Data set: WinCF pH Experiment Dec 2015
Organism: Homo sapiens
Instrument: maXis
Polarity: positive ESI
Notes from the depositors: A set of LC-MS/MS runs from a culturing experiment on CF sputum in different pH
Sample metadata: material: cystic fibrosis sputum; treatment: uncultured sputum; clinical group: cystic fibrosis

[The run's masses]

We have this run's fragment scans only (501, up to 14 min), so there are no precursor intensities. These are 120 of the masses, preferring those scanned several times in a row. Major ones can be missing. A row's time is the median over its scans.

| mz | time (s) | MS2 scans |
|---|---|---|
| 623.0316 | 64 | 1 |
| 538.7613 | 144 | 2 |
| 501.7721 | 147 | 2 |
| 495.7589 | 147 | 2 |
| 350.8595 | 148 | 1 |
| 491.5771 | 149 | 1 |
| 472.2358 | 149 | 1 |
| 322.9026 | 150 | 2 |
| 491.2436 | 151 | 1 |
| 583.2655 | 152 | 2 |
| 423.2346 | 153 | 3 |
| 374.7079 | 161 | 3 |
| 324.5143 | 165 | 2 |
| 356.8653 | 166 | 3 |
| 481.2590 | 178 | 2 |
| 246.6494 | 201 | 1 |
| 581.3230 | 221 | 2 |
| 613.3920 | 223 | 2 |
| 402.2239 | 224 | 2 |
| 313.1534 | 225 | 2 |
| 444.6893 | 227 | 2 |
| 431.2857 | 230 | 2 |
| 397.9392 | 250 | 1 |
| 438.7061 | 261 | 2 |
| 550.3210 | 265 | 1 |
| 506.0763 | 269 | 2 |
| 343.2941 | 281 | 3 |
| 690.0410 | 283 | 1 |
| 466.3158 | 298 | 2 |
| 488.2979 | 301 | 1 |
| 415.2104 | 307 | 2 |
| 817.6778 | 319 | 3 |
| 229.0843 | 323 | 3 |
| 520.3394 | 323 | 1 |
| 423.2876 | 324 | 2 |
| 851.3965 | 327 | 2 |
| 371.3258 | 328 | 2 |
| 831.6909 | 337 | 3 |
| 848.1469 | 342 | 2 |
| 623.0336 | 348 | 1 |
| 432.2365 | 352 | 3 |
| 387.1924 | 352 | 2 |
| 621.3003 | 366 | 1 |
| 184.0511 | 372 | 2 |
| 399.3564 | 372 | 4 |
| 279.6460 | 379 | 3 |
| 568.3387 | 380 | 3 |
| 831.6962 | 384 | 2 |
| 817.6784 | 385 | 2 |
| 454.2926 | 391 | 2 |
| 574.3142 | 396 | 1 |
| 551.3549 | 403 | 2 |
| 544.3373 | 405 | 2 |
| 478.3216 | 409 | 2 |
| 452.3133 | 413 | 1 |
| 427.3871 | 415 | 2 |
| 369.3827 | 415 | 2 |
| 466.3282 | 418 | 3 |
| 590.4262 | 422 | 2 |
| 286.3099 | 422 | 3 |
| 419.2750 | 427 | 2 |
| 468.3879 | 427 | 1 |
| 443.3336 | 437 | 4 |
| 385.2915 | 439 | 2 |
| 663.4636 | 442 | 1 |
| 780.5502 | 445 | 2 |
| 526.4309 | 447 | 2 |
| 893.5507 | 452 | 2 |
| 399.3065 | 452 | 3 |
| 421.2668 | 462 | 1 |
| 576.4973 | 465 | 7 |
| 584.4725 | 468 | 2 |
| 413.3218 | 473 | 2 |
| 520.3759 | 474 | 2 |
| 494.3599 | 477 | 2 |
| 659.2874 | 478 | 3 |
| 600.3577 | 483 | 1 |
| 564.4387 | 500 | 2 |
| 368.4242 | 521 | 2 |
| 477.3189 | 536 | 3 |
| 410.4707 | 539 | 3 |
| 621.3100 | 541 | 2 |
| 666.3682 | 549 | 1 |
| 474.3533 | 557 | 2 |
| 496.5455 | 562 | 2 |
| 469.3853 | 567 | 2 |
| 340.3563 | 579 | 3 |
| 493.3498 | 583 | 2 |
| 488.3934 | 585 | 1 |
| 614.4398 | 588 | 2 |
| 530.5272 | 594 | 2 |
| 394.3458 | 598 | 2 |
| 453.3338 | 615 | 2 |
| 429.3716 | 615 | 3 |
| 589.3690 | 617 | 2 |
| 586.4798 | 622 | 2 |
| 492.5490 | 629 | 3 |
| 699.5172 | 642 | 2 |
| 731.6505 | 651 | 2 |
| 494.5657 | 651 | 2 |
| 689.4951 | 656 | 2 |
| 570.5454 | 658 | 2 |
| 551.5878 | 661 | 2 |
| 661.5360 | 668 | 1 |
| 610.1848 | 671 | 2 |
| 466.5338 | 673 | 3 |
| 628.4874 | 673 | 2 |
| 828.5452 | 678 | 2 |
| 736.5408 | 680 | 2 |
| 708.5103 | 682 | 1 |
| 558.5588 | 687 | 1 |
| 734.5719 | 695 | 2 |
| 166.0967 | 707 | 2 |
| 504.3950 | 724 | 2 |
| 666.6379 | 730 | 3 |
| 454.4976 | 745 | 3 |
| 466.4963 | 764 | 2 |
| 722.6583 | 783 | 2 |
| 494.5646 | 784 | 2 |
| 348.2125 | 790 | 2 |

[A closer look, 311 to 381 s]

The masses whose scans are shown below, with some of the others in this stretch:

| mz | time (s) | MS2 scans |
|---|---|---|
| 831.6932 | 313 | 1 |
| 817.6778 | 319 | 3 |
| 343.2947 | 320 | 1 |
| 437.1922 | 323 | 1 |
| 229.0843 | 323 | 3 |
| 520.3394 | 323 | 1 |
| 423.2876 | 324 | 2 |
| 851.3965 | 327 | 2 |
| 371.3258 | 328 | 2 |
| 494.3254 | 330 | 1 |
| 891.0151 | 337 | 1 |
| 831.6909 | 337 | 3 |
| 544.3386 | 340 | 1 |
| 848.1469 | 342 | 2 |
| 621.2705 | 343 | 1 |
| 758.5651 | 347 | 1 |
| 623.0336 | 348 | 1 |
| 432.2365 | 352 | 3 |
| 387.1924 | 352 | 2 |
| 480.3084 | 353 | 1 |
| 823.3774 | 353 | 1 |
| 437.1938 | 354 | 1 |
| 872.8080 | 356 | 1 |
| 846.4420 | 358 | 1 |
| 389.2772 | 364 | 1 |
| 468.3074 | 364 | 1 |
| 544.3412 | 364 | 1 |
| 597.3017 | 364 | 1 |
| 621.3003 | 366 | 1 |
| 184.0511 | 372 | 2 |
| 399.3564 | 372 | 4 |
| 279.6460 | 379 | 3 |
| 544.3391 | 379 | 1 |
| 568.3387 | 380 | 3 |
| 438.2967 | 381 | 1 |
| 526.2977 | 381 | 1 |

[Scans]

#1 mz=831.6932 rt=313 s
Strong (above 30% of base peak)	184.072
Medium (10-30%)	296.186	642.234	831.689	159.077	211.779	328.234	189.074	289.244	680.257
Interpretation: A weak lead: SM 42:0;O4, C47H97N2O8P, [M+H-H2O]+. A better scan would help confirm this.
Fragment ions: 831.689: C47H96N2O7P+ (precursor); 296.186: C16H26NO4+; 184.072: C5H15NO4P+; 159.077: C6H11N2O3+

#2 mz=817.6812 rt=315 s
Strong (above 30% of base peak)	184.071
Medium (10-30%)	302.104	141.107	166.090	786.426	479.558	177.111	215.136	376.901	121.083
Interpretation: A weak lead: PC O-38:2, C46H90NO7P, [M+NH4]+. A better scan would help confirm this.
Fragment ions: 184.071: C5H15NO4P+

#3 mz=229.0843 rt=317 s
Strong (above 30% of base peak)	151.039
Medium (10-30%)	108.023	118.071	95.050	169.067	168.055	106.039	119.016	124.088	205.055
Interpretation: Ion C14H13O3+, likely [M+H]+ of C14H12O3; structure open. Much of the strong signal is not assigned to this ion.

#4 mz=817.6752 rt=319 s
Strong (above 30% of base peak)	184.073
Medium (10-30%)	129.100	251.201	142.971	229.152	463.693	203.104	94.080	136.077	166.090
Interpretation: Best ion formula, uncertain: C46H94N2O7P+. A better scan would help confirm this.

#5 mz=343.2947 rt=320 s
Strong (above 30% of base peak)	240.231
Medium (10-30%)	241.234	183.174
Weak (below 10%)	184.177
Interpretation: Best ion formula, uncertain: C19H39N2O3+. A better scan would help confirm this.
Fragment ions: 240.231: C15H30NO+ (loss of C4H9NO2); 183.174: C12H23O+ (loss of C7H16N2O2)

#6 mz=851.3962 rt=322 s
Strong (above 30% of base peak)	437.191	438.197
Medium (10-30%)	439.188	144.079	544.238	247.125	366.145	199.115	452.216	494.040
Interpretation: Best ion formula, uncertain: C48H60NaO12+. This ion alone may not settle the call.
Fragment ions: 544.238: C31H37NaO7+•; 366.145: C22H22O5+•

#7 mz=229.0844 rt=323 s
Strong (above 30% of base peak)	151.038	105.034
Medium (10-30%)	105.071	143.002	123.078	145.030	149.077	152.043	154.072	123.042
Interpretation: Ion C14H13O3+, likely [M+H]+ of C14H12O3; structure open.

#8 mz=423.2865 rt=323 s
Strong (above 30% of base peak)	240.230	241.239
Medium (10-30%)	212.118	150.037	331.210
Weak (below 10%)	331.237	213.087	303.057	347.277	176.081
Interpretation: [M+H]+ of C20H42N2O5S; probably CCCCCCCCCCCC(=O)NCCC[N+](C)(C)CC(O)CS(=O)(=O)[O-] or a near isomer.
Fragment ions: 347.277: C19H39O5+ (loss of CH4N2S); 240.230: C15H30NO+ (loss of C5H13NO4S); 212.118: C15H16O+•; 150.037: C8H8NS+

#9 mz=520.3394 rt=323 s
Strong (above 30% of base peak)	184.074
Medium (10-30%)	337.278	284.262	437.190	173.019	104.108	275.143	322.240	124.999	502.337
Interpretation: Best ion formula, uncertain: C26H51NO7P+.
Fragment ions: 275.143: C20H19O+; 184.074: C5H15NO4P+; 124.999: C2H6O4P+

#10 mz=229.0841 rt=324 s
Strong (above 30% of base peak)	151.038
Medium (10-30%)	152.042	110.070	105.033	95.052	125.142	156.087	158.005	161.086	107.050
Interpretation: Ion C14H13O3+, likely [M+H]+ of C14H12O3; structure open.

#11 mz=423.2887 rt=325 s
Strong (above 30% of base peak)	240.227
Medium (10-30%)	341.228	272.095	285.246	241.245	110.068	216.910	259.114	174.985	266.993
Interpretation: Best ion formula, uncertain: C20H43N2O5S+. A better scan would help confirm this.

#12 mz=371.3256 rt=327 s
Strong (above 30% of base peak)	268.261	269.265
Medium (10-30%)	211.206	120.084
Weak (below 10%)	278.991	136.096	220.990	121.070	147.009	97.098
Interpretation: Best ion formula, uncertain: C21H43N2O3+.
Fragment ions: 268.261: C17H34NO+ (loss of C4H9NO2); 211.206: C14H27O+ (loss of C7H16N2O2); 136.096: C5H14NO3+

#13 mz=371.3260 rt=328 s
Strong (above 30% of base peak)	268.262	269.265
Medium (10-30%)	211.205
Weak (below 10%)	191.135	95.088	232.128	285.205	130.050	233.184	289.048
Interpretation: Best ion formula, uncertain: C21H43N2O3+.
Fragment ions: 268.262: C17H34NO+ (loss of C4H9NO2); 233.184: C11H25N2O3+ (loss of C10H18); 211.205: C14H27O+ (loss of C7H16N2O2); 130.050: C5H8NO3+

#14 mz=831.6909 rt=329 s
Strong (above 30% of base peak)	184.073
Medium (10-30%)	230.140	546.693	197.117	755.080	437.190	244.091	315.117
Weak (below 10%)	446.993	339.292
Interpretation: A weak lead: SM 42:0;O4, C47H97N2O8P, [M+H-H2O]+.
Fragment ions: 230.140: C14H18N2O+•; 197.117: C11H17O3+; 184.073: C5H15NO4P+

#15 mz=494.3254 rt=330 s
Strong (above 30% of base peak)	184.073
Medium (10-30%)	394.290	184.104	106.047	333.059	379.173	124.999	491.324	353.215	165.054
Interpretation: No confident formula. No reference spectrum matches.

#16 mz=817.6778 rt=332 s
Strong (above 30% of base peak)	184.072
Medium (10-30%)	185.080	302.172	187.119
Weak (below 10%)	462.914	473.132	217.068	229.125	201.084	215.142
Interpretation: A weak lead: PC O-38:2, C46H90NO7P, [M+NH4]+. A better scan would help confirm this.
Fragment ions: 215.142: C15H19O+; 185.080: C9H13O4+; 184.072: C5H15NO4P+

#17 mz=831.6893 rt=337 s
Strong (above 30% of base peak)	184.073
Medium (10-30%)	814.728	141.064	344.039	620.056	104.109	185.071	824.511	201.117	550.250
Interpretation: A weak lead: SM 42:0;O4, C47H97N2O8P, [M+H-H2O]+.
Fragment ions: 184.073: C5H15NO4P+; 141.064: C6H9N2O2+

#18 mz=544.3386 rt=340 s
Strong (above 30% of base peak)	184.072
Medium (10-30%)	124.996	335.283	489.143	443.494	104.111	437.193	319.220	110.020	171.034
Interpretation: Best ion formula, uncertain: C28H51NO7P+. A better scan would help confirm this.

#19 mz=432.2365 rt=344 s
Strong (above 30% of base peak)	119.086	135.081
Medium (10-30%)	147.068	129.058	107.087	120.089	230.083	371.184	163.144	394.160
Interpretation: Best ion formula, uncertain: C24H34NO6+. A better scan would help confirm this.
Fragment ions: 371.184: C22H27O5+ (loss of C2H7NO); 147.068: C9H9NO+•; 135.081: C9H11O+; 119.086: C9H11+

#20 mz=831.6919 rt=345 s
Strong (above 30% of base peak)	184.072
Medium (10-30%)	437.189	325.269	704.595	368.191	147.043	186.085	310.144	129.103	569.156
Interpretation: Best ion formula, uncertain: C47H96N2O7P+. A better scan would help confirm this.
Fragment ions: 704.595: C40H83NO6P+ (loss of C7H13NO); 184.072: C5H15NO4P+; 147.043: C9H7O2+; 129.103: C6H13N2O+

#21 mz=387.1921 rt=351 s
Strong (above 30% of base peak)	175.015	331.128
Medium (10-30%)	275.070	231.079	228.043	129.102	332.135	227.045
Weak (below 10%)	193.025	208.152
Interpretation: No confident formula. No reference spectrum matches.

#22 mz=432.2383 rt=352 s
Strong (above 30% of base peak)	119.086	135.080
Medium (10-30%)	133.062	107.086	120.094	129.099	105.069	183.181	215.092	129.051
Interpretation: Composition C24H34NO6+; not identified further. A better scan would help confirm this.
Fragment ions: 215.092: C13H13NO2+•; 135.080: C9H11O+; 120.094: C9H12+•; 119.086: C9H11+; 107.086: C8H11+; 105.069: C8H9+

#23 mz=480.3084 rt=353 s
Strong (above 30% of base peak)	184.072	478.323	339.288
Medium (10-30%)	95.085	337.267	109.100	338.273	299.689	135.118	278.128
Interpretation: Best ion formula, uncertain: C23H47NO7P+. A better scan would help confirm this.
Fragment ions: 339.288: C21H39O3+ (loss of C2H8NO4P); 184.072: C5H15NO4P+; 109.100: C8H13+; 95.085: C7H11+

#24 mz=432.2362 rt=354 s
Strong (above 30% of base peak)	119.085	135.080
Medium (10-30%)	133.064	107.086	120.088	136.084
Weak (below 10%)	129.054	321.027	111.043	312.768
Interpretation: Best ion formula, uncertain: C24H34NO6+.
Fragment ions: 135.080: C9H11O+; 133.064: C9H9O+; 129.054: C6H9O3+; 119.085: C9H11+; 111.043: C6H7O2+; 107.086: C8H11+

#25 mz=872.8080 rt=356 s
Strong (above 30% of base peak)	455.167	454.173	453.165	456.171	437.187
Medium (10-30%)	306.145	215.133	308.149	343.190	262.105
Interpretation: No confident formula. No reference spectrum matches.

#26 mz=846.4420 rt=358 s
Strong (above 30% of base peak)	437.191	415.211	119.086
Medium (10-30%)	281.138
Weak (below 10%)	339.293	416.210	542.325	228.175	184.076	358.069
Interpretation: Best ion formula, uncertain: C48H64NO12+. This ion alone may not settle the call.
Fragment ions: 542.325: C35H44NO4+; 437.191: C33H25O+; 416.210: C16H34NO11+; 415.211: C24H31O6+; 358.069: C21H12NO5+; 281.138: C15H21O5+; 228.175: C16H22N+; 184.076: C12H10NO+; 119.086: C9H11+

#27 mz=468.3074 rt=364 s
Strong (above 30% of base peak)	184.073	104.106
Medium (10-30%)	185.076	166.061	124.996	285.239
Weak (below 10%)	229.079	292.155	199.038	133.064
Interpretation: Fragments are those of a lysophosphatidylcholine. Mass fits LPC 14:0, C22H46NO7P, as [M+H]+. Branching and the place of the chain on the backbone are not determined.
Fragment ions: 184.073: C5H15NO4P+; 166.061: C5H13NO3P+; 133.064: C9H9O+; 104.106: C5H14NO+

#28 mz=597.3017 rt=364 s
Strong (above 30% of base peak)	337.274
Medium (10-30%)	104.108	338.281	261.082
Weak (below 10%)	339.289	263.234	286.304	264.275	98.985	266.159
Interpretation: A weak lead: LPI 18:2, C27H49O12P, [M+H]+.
Fragment ions: 339.289: C21H39O3+; 337.274: C21H37O3+

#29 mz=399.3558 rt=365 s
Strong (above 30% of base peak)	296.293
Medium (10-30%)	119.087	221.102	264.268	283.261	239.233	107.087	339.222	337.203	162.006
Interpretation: Best ion formula, uncertain: C23H47N2O3+. Likely class: Carboxylic acids and derivatives.
Chance of each structure for C23H46N2O3 [M+H]+: pendecamaine, CCCCCCCCCCCCCCCC(=O)NCCC[N+](C)(C)CC(=O)[O-] (0.49); none of these (0.51)
Fragment ions: 296.293: C19H38NO+ (loss of C4H9NO2); 283.261: C18H35O2+ (loss of C5H12N2O); 264.268: C18H34N+ (loss of C5H13NO3)

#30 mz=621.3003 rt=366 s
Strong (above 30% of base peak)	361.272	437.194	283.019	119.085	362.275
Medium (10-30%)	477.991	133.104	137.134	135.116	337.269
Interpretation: A weak lead: LPI 20:4, C29H49O12P, [M+H]+.
Fragment ions: 437.194: C19H34O9P+ (loss of C10H16O3); 361.272: C23H37O3+; 283.019: C8H12O9P+; 135.116: C10H15+; 119.085: C9H11+

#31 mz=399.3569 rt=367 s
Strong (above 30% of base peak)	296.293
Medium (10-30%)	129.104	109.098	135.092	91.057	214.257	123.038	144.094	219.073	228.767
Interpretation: Best ion formula, uncertain: C23H47N2O3+.
Chance of each structure for C23H46N2O3 [M+H]+: pendecamaine, CCCCCCCCCCCCCCCC(=O)NCCC[N+](C)(C)CC(=O)[O-] (0.49); none of these (0.51)
Fragment ions: 296.293: C19H38NO+ (loss of C4H9NO2); 135.092: C8H11N2+

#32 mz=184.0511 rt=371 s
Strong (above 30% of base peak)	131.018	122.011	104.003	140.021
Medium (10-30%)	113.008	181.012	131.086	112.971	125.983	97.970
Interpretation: No confident formula. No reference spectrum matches.

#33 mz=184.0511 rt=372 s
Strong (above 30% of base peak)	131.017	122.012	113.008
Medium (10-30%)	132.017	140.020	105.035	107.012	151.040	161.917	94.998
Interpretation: Best ion formula, uncertain: C9H11ClNO+. Much of the strong signal is not assigned to this ion.

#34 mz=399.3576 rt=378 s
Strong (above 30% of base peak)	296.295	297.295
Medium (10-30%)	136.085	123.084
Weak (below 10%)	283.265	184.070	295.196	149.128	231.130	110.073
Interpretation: Best ion formula, uncertain: C23H47N2O3+.
Chance of each structure for C23H46N2O3 [M+H]+: pendecamaine, CCCCCCCCCCCCCCCC(=O)NCCC[N+](C)(C)CC(=O)[O-] (0.49); none of these (0.51)
Fragment ions: 296.295: C19H38NO+ (loss of C4H9NO2); 149.128: C6H17N2O2+

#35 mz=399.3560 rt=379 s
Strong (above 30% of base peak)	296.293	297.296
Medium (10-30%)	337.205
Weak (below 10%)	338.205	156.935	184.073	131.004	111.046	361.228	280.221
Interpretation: Ion C23H47N2O3+, likely [M+H]+ of C23H46N2O3; structure open.
Chance of each structure for C23H46N2O3 [M+H]+: pendecamaine, CCCCCCCCCCCCCCCC(=O)NCCC[N+](C)(C)CC(=O)[O-] (0.49); none of these (0.51)
Fragment ions: 296.293: C19H38NO+ (loss of C4H9NO2)

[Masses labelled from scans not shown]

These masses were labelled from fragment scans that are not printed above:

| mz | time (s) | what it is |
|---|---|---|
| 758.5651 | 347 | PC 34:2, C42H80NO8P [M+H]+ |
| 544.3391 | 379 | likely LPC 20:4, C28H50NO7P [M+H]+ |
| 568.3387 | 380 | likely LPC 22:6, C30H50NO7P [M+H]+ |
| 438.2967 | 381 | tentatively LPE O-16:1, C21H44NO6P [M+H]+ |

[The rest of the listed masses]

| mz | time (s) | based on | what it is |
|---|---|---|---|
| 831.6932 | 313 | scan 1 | tentatively SM 42:0;O4, C47H97N2O8P [M+H-H2O]+ |
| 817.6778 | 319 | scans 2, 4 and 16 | tentatively PC O-38:2, C46H90NO7P [M+NH4]+ |
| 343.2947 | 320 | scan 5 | tentatively C19H39N2O3+ |
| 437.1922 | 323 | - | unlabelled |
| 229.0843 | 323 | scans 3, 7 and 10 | probably C14H12O3 [M+H]+ (the spectrum may be mixed) |
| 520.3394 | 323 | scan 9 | tentatively C26H51NO7P+ |
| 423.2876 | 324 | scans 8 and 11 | likely CCCCCCCCCCCC(=O)NCCC[N+](C)(C)CC(O)CS(=O)(=O)[O-] or an isomer, C20H42N2O5S [M+H]+, usually a lab contaminant |
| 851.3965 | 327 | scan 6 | tentatively C48H60NaO12+ |
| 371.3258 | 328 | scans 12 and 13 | tentatively C21H43N2O3+ |
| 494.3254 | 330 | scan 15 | unlabelled |
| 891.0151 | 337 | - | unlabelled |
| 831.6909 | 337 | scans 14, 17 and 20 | tentatively SM 42:0;O4, C47H97N2O8P [M+H-H2O]+ |
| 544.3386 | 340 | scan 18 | tentatively C28H51NO7P+ |
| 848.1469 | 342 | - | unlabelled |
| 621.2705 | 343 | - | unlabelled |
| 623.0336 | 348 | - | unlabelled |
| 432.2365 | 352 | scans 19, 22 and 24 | tentatively C24H34NO6+ |
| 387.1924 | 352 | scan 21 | unlabelled |
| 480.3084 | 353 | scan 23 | tentatively C23H47NO7P+ |
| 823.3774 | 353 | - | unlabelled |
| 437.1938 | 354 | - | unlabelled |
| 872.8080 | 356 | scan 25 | unlabelled |
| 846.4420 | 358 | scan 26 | tentatively C48H64NO12+ |
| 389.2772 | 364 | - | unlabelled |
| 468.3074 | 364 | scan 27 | LPC 14:0, C22H46NO7P [M+H]+ |
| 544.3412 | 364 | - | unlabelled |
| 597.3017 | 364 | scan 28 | tentatively LPI 18:2, C27H49O12P [M+H]+ |
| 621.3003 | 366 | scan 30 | tentatively LPI 20:4, C29H49O12P [M+H]+ |
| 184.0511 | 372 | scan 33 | tentatively C9H11ClNO+ (the spectrum may be mixed) |
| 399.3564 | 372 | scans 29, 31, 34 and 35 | probably C23H46N2O3 [M+H]+ |
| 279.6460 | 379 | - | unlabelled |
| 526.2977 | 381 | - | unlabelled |